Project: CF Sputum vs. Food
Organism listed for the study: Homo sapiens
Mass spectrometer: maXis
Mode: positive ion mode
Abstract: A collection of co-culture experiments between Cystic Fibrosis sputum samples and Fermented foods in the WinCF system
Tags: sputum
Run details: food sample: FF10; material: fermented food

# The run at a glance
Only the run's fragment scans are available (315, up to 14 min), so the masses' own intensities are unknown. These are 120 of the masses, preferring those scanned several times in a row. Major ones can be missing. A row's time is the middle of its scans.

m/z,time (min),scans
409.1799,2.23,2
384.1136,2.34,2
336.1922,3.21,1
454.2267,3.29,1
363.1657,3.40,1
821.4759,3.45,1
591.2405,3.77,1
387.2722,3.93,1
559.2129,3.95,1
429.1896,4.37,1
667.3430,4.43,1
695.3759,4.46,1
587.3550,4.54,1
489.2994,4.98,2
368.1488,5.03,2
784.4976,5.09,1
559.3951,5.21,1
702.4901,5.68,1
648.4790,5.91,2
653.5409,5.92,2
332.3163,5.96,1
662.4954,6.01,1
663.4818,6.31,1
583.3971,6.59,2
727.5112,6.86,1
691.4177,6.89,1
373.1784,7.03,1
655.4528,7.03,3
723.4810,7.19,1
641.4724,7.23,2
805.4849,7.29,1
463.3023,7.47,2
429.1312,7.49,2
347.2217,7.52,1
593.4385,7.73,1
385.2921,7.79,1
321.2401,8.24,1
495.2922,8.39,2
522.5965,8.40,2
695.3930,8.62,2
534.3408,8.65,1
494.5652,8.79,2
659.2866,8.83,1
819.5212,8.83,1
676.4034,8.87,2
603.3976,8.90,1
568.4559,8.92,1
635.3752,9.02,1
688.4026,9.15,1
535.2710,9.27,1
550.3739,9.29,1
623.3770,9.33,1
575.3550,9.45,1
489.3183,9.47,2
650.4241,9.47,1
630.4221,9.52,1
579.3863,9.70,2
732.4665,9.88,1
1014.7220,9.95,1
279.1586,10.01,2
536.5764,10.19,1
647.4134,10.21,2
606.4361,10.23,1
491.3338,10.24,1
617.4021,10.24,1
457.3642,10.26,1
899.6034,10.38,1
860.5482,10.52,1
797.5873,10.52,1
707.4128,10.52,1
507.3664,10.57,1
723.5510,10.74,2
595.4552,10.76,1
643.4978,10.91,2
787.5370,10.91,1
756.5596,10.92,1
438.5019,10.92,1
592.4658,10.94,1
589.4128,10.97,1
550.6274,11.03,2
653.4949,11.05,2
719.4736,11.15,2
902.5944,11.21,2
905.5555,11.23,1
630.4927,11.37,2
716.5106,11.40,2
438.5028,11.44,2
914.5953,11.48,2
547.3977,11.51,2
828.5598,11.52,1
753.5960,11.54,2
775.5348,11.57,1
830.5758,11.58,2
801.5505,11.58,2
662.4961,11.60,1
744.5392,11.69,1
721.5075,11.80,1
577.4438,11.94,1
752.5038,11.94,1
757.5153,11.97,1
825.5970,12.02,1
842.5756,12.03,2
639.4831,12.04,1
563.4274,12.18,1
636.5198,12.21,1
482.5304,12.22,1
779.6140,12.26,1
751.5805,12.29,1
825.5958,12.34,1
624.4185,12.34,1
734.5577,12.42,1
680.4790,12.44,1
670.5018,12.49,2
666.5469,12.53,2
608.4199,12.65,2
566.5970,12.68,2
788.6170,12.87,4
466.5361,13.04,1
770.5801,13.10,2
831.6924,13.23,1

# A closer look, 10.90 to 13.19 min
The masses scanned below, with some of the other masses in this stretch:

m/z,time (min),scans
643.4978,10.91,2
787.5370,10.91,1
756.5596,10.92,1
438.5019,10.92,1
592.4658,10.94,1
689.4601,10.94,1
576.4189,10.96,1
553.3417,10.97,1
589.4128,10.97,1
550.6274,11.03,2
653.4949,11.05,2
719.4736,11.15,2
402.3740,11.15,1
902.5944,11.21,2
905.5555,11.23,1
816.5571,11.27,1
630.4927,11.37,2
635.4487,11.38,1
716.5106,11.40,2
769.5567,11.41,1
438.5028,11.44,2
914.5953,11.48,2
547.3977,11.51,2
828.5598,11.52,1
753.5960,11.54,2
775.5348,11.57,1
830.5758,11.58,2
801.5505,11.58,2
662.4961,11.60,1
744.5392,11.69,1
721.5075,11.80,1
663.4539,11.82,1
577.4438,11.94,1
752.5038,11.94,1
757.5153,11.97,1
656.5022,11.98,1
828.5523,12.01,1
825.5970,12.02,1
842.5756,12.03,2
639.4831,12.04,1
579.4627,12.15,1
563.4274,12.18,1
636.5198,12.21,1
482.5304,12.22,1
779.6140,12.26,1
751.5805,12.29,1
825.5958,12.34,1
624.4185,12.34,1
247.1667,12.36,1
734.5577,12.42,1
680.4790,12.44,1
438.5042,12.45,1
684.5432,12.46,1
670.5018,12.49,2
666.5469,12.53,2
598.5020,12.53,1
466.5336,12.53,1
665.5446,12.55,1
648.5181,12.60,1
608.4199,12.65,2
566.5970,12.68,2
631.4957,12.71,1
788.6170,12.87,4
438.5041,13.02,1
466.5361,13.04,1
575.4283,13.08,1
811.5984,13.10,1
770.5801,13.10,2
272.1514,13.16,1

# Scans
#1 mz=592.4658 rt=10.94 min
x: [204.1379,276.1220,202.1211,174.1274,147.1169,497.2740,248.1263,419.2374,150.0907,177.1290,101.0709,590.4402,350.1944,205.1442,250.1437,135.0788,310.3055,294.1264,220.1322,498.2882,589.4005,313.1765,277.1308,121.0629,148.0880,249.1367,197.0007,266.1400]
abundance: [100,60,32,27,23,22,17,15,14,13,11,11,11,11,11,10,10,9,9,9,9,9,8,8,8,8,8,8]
Low-mass fragments fit 174.1274 C12H16N+, 147.1169 C11H15+, 101.0709 C4H9N2O+.

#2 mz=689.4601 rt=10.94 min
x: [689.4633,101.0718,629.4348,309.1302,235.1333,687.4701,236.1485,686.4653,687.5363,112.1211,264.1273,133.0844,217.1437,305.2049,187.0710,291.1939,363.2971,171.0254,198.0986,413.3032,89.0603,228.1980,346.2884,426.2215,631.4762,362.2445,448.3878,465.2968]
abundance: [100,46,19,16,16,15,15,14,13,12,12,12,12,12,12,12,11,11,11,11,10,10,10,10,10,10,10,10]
Low-mass fragments fit 101.0718 C4H9N2O+, 89.0603 C4H9O2+. Commonly read as 89.0603 (polyethylene glycol unit), though other structures fit.

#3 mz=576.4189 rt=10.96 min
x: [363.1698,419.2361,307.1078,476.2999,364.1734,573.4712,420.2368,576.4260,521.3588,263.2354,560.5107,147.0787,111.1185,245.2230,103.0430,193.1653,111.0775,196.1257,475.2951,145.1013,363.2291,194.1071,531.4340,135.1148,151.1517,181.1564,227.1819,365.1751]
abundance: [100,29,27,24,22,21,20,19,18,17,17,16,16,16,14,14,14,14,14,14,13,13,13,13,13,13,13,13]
Low-mass fragments fit 145.1013 C11H13+.

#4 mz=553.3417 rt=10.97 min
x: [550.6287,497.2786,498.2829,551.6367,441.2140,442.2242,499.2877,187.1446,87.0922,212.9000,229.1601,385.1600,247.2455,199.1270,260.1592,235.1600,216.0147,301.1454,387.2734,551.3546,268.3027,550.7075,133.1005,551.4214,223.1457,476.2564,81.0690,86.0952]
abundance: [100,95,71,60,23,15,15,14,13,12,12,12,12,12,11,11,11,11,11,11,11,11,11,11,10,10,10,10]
Mass differences fit C4H8 to 497.2786. Low-mass fragments fit 87.0922 C4H11N2+.

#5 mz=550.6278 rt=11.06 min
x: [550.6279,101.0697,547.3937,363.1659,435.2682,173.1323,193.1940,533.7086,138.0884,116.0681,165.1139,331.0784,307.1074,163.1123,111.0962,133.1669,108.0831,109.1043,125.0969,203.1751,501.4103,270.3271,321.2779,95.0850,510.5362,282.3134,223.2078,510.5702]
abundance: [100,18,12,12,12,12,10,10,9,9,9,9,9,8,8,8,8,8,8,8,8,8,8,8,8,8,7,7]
Best ion formula, uncertain: C38H80N+. A better scan would help confirm this.

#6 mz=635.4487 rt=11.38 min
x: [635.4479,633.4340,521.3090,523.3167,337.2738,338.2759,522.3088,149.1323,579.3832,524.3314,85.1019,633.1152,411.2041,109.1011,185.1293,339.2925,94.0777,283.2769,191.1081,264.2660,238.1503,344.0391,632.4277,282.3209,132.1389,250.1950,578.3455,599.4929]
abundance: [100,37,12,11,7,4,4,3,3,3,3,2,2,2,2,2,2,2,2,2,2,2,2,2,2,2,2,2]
Low-mass fragments fit 149.1323 C11H17+, 132.1389 C7H18NO+, 109.1011 C8H13+, 85.1019 C6H13+.

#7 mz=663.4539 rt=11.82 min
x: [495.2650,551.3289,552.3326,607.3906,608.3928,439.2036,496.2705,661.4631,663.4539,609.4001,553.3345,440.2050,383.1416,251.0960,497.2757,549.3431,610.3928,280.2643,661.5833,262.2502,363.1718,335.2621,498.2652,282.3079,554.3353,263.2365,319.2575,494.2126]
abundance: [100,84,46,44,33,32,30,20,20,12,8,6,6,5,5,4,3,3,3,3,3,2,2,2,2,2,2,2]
Level 2: Tris(2,4-di-tert-butylphenyl)phosphate | C42H63O4P | [M+H]+ | CC(C)(C)c1ccc(OP(=O)(Oc2ccc(C(C)(C)C)cc2C(C)(C)C)Oc2ccc(C(C)(C)C)cc2C(C)(C)C)c(C(C)(C)C)c1. (Organic phosphoric acids and derivatives).
Annotated peaks:
m/z 383.1416 C22H24O4P+
m/z 439.2036 C26H32O4P+
m/z 495.2650 C30H40O4P+
m/z 551.3289 C34H48O4P+
m/z 607.3906 C38H56O4P+ loss of C4H8
m/z 663.4539 C42H64O4P+ (precursor)

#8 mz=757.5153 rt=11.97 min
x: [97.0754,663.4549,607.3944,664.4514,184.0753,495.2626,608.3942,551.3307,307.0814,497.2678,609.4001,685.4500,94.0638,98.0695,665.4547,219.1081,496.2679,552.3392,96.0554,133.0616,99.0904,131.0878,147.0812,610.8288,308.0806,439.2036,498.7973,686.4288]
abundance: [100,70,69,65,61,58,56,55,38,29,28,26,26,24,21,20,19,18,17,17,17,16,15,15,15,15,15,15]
Low-mass fragments fit 97.0754 C5H9N2+, 96.0554 C4H6N3+.

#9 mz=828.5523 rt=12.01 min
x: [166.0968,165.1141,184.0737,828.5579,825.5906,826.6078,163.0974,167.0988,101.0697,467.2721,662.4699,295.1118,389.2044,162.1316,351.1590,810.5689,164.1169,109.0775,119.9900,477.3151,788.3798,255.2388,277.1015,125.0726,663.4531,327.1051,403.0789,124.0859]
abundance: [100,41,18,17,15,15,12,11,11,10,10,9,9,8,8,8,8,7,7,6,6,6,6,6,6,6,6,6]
Best ion formula, uncertain: C48H79NO8P+.

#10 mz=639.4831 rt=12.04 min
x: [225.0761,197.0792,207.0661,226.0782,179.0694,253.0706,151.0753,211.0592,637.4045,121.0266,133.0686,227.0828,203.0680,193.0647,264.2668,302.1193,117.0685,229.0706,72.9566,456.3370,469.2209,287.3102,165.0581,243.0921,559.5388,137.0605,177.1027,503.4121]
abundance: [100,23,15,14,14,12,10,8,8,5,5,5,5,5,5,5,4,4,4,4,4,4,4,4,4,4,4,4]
Best ion formula, uncertain: C37H67O8+. This ion alone may not settle the call. Confidence 0.59.
Annotated peaks:
m/z 137.0605 C8H9O2+
m/z 151.0753 C9H11O2+
m/z 193.0647 C14H9O+
m/z 207.0661 C11H11O4+
m/z 225.0761 C11H13O5+
m/z 229.0706 C10H13O6+
m/z 253.0706 C12H13O6+
m/z 503.4121 C32H55O4+

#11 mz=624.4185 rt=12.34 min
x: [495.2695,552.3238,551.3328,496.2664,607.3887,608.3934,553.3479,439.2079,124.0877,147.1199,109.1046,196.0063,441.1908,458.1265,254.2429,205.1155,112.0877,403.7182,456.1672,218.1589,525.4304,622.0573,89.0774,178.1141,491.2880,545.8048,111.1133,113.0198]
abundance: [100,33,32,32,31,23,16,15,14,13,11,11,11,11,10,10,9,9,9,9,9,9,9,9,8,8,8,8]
Best ion formula, uncertain: C38H59NO4P+. This ion alone may not settle the call.

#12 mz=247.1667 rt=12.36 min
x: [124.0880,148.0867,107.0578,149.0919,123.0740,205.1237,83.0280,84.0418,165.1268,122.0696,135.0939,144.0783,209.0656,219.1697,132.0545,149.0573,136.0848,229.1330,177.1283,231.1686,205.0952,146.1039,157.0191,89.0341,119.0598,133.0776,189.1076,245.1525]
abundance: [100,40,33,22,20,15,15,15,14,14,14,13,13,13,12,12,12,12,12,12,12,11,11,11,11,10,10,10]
Best ion formula, uncertain: C12H19N6+. A better scan would help confirm this. Some main peaks are unassigned, so the spectrum may be mixed.

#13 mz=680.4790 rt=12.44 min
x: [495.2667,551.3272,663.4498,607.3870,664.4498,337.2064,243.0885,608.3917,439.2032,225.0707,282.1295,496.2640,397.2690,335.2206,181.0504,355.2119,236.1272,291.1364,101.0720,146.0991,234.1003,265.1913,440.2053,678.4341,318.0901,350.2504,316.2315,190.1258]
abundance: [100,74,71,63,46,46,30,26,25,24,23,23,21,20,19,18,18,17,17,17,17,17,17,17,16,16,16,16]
Best ion formula, uncertain: C42H67NO4P+.

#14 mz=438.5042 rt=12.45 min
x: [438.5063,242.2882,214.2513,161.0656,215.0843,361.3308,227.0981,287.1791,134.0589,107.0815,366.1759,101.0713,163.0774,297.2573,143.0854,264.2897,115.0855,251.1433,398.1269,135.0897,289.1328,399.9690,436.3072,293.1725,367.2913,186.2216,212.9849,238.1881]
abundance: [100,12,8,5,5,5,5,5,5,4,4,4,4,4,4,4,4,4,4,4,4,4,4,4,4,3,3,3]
Low-mass fragments fit 143.0854 C11H11+, 107.0815 C3H11N2O2+, 101.0713 C4H9N2O+.

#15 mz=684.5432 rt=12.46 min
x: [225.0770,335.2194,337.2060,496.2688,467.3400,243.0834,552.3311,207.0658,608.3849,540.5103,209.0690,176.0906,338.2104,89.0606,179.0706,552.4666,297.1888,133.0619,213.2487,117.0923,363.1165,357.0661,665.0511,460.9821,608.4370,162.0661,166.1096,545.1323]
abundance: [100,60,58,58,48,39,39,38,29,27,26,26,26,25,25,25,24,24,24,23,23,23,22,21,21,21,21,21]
Low-mass fragments fit 89.0606 C4H9O2+. Commonly read as 89.0606 (polyethylene glycol unit), though other structures fit.

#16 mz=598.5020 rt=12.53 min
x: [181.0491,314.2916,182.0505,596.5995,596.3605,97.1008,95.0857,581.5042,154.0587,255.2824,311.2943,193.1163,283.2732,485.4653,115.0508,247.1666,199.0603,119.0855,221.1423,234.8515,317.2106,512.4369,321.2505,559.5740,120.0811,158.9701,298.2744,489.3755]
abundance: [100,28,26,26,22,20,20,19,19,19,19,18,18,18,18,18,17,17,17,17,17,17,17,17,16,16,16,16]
Best ion formula, uncertain: C35H68NO6+. A better scan would help confirm this.

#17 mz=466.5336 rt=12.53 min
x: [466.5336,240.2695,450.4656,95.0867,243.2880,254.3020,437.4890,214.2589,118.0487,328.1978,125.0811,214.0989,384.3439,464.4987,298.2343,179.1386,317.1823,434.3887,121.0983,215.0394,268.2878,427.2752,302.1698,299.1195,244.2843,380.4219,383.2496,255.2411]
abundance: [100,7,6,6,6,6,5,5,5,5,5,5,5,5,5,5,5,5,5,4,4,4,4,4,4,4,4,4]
Best ion formula, uncertain: C32H68N+.

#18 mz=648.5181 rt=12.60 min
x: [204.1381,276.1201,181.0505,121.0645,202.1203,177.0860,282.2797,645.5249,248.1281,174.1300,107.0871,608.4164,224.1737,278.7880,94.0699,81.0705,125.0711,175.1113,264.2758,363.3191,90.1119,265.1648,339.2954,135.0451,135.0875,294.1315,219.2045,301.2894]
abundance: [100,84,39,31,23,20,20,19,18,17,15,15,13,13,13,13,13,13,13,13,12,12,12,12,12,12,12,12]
Low-mass fragments fit 125.0711 C6H9N2O+, 81.0705 C6H9+.

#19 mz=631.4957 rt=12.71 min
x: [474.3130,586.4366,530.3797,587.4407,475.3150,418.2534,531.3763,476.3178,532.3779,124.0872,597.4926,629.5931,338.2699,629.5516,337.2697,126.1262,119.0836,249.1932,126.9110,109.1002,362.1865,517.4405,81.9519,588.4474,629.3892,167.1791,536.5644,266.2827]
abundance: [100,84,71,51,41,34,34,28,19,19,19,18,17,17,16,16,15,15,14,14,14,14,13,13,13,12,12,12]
Mass differences fit C2H7N to 586.4366. Low-mass fragments fit 167.1791 C12H23+.

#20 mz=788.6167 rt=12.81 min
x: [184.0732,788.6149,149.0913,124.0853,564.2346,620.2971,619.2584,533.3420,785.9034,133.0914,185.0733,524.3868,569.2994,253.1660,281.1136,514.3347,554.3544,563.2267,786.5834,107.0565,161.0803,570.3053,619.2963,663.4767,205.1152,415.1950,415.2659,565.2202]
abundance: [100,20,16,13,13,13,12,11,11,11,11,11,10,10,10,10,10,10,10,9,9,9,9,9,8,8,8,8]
Level 3: PC 36:1 | C44H86NO8P | [M+H]+.
Annotated peaks:
m/z 161.0803 C7H13O4+
m/z 184.0732 C5H15NO4P+
m/z 788.6149 C44H87NO8P+ (precursor)

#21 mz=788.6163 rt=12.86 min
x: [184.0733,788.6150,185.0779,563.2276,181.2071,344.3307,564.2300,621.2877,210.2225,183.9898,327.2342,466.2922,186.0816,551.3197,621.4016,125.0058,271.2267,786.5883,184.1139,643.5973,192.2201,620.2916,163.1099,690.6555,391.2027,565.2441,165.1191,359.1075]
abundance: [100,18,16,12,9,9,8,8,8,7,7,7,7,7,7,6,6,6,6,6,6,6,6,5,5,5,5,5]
Level 3: PC 36:1 | C44H86NO8P | [M+H]+. Sum composition; the individual chains are not resolved.
Annotated peaks:
m/z 184.0733 C5H15NO4P+
m/z 210.2225 C14H28N+
m/z 271.2267 C16H31O3+
m/z 344.3307 C24H42N+
m/z 391.2027 C22H32O4P+
m/z 466.2922 C22H45NO7P+
m/z 788.6150 C44H87NO8P+ (precursor)

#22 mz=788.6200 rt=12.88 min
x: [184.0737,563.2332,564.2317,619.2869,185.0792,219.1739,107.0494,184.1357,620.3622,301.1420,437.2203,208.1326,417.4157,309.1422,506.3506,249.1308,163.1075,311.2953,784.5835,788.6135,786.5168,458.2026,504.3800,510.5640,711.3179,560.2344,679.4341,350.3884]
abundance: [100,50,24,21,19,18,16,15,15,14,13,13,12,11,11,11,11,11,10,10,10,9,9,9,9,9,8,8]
phosphatidylcholine; PC 36:1; C44H86NO8P; [M+H]+.
Annotated peaks:
m/z 107.0494 C7H7O+
m/z 184.0737 C5H15NO4P+
m/z 208.1326 C12H18NO2+
m/z 219.1739 C15H23O+
m/z 301.1420 C11H26O7P+
m/z 311.2953 C20H39O2+
m/z 504.3800 C27H55NO5P+
m/z 510.5640 C34H72NO+
m/z 788.6135 C44H87NO8P+ (precursor)

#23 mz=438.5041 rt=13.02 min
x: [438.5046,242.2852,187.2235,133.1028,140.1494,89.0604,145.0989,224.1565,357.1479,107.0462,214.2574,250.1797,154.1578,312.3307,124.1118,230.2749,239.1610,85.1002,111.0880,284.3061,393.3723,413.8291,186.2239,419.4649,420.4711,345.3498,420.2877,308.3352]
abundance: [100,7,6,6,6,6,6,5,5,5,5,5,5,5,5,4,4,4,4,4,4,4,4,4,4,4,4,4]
Best ion formula, uncertain: C30H64N+.

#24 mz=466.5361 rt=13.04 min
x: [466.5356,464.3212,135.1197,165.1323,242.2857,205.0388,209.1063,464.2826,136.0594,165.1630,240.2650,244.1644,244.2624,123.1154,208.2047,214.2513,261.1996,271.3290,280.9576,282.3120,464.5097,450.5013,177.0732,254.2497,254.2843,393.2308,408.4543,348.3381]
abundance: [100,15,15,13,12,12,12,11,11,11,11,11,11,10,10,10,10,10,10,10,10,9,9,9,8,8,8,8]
Best ion formula, uncertain: C32H68N+. A better scan would help confirm this.

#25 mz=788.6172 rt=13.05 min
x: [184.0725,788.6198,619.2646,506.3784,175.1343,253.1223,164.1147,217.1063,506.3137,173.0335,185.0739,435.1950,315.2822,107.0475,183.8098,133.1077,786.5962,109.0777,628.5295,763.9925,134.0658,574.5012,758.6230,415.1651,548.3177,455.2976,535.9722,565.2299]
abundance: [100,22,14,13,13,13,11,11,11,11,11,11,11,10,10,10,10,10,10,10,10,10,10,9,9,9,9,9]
[M+H]+ of PC 36:1, C44H86NO8P (rule-based lipid annotation). Sum composition; the individual chains are not resolved.
Annotated peaks:
m/z 217.1063 C10H17O5+
m/z 253.1223 C17H17O2+
m/z 788.6198 C44H87NO8P+ (precursor)

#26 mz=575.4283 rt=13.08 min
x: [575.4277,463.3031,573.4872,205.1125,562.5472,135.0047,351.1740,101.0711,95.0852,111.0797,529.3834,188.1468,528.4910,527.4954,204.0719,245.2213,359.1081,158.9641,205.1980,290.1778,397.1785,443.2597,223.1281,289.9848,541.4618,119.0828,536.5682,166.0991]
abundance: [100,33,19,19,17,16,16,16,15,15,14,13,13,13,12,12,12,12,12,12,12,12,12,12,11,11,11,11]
Best ion formula, uncertain: C33H60NaO6+.

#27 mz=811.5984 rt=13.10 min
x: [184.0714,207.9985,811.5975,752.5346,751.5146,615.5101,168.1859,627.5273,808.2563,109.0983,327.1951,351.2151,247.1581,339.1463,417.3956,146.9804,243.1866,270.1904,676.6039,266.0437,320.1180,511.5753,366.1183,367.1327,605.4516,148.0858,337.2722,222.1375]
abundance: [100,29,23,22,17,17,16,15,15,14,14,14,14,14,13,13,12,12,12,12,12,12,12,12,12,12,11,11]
Best ion formula, uncertain: C45H84N2O8P+. This ion alone may not settle the call.

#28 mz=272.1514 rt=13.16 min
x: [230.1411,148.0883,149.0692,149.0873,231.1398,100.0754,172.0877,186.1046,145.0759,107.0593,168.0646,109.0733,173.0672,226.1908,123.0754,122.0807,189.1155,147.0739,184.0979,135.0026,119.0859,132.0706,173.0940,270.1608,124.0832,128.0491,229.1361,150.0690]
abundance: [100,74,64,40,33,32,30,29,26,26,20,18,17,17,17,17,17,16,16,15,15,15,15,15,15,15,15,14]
Mass differences fit C2H2O to 230.1411. Low-mass fragments fit 145.0759 C9H9N2+, 122.0807 C4H12NO3+, 119.0859 C9H11+.

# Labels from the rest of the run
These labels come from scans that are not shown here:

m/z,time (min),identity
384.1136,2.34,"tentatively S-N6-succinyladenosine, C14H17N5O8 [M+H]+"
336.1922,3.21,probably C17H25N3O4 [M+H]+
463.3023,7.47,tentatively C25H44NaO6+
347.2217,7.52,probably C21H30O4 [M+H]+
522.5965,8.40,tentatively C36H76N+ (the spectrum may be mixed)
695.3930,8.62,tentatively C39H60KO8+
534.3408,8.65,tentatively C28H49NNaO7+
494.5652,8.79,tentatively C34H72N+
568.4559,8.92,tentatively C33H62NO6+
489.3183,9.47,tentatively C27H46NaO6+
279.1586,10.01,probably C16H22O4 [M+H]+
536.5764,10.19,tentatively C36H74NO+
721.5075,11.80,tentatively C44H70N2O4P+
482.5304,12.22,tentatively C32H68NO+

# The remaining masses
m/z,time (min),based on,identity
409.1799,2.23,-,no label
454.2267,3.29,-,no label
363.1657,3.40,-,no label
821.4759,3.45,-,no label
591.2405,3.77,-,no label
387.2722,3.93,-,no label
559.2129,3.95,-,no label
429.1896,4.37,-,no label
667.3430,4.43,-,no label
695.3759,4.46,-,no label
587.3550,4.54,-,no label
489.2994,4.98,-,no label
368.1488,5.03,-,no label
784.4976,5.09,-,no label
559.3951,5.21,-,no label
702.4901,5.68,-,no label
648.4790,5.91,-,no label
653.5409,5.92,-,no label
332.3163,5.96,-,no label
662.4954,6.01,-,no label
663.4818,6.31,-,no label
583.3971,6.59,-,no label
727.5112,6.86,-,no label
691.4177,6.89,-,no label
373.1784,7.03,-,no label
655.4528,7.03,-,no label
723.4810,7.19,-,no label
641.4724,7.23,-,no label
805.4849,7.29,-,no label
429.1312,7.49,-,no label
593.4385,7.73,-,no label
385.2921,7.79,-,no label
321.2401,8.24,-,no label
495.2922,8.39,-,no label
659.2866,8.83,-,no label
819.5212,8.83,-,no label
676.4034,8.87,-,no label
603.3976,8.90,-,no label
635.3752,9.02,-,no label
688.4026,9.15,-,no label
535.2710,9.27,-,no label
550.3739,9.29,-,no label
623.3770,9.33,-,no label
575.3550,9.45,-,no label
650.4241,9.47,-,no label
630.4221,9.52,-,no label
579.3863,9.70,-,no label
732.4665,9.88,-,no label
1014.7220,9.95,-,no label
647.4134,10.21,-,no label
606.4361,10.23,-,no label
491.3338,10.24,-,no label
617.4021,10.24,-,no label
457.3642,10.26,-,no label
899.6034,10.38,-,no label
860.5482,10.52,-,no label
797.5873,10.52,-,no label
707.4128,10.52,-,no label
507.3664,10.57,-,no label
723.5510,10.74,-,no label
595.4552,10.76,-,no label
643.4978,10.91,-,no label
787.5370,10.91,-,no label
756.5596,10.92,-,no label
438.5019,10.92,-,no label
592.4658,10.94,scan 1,no label
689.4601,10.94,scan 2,no label
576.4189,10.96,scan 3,no label
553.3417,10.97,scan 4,no label
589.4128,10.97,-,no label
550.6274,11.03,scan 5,tentatively C38H80N+
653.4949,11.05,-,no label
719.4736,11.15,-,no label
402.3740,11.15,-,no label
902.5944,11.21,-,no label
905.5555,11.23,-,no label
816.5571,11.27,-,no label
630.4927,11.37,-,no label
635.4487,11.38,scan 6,no label
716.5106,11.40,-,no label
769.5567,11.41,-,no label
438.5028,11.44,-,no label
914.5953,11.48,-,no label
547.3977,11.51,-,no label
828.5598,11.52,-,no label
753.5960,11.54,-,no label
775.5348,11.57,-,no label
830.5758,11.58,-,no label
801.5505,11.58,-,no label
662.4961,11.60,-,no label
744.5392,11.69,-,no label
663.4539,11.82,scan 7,"putatively Tris(2,4-di-tert-butylphenyl)phosphate, C42H63O4P [M+H]+, usually a lab contaminant"
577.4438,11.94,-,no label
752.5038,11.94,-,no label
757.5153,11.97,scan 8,no label
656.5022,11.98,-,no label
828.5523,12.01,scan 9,tentatively C48H79NO8P+
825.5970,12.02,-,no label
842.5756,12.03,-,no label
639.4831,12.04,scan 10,tentatively C37H67O8+
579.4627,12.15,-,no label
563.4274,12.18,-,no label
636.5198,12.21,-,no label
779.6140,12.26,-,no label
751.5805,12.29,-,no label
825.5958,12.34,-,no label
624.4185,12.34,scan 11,tentatively C38H59NO4P+
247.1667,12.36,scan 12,tentatively C12H19N6+ (the spectrum may be mixed)
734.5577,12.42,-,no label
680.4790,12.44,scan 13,tentatively C42H67NO4P+
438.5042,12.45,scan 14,no label
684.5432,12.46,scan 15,no label
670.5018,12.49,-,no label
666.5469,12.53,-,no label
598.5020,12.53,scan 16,tentatively C35H68NO6+
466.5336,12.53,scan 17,tentatively C32H68N+
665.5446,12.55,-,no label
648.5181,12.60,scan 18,no label
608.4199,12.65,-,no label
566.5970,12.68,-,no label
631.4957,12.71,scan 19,no label
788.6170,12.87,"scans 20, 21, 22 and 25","PC 36:1, C44H86NO8P [M+H]+"
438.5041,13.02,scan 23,tentatively C30H64N+
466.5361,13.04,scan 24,tentatively C32H68N+
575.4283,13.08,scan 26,tentatively C33H60NaO6+
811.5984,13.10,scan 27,tentatively C45H84N2O8P+
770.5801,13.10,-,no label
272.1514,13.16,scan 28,no label
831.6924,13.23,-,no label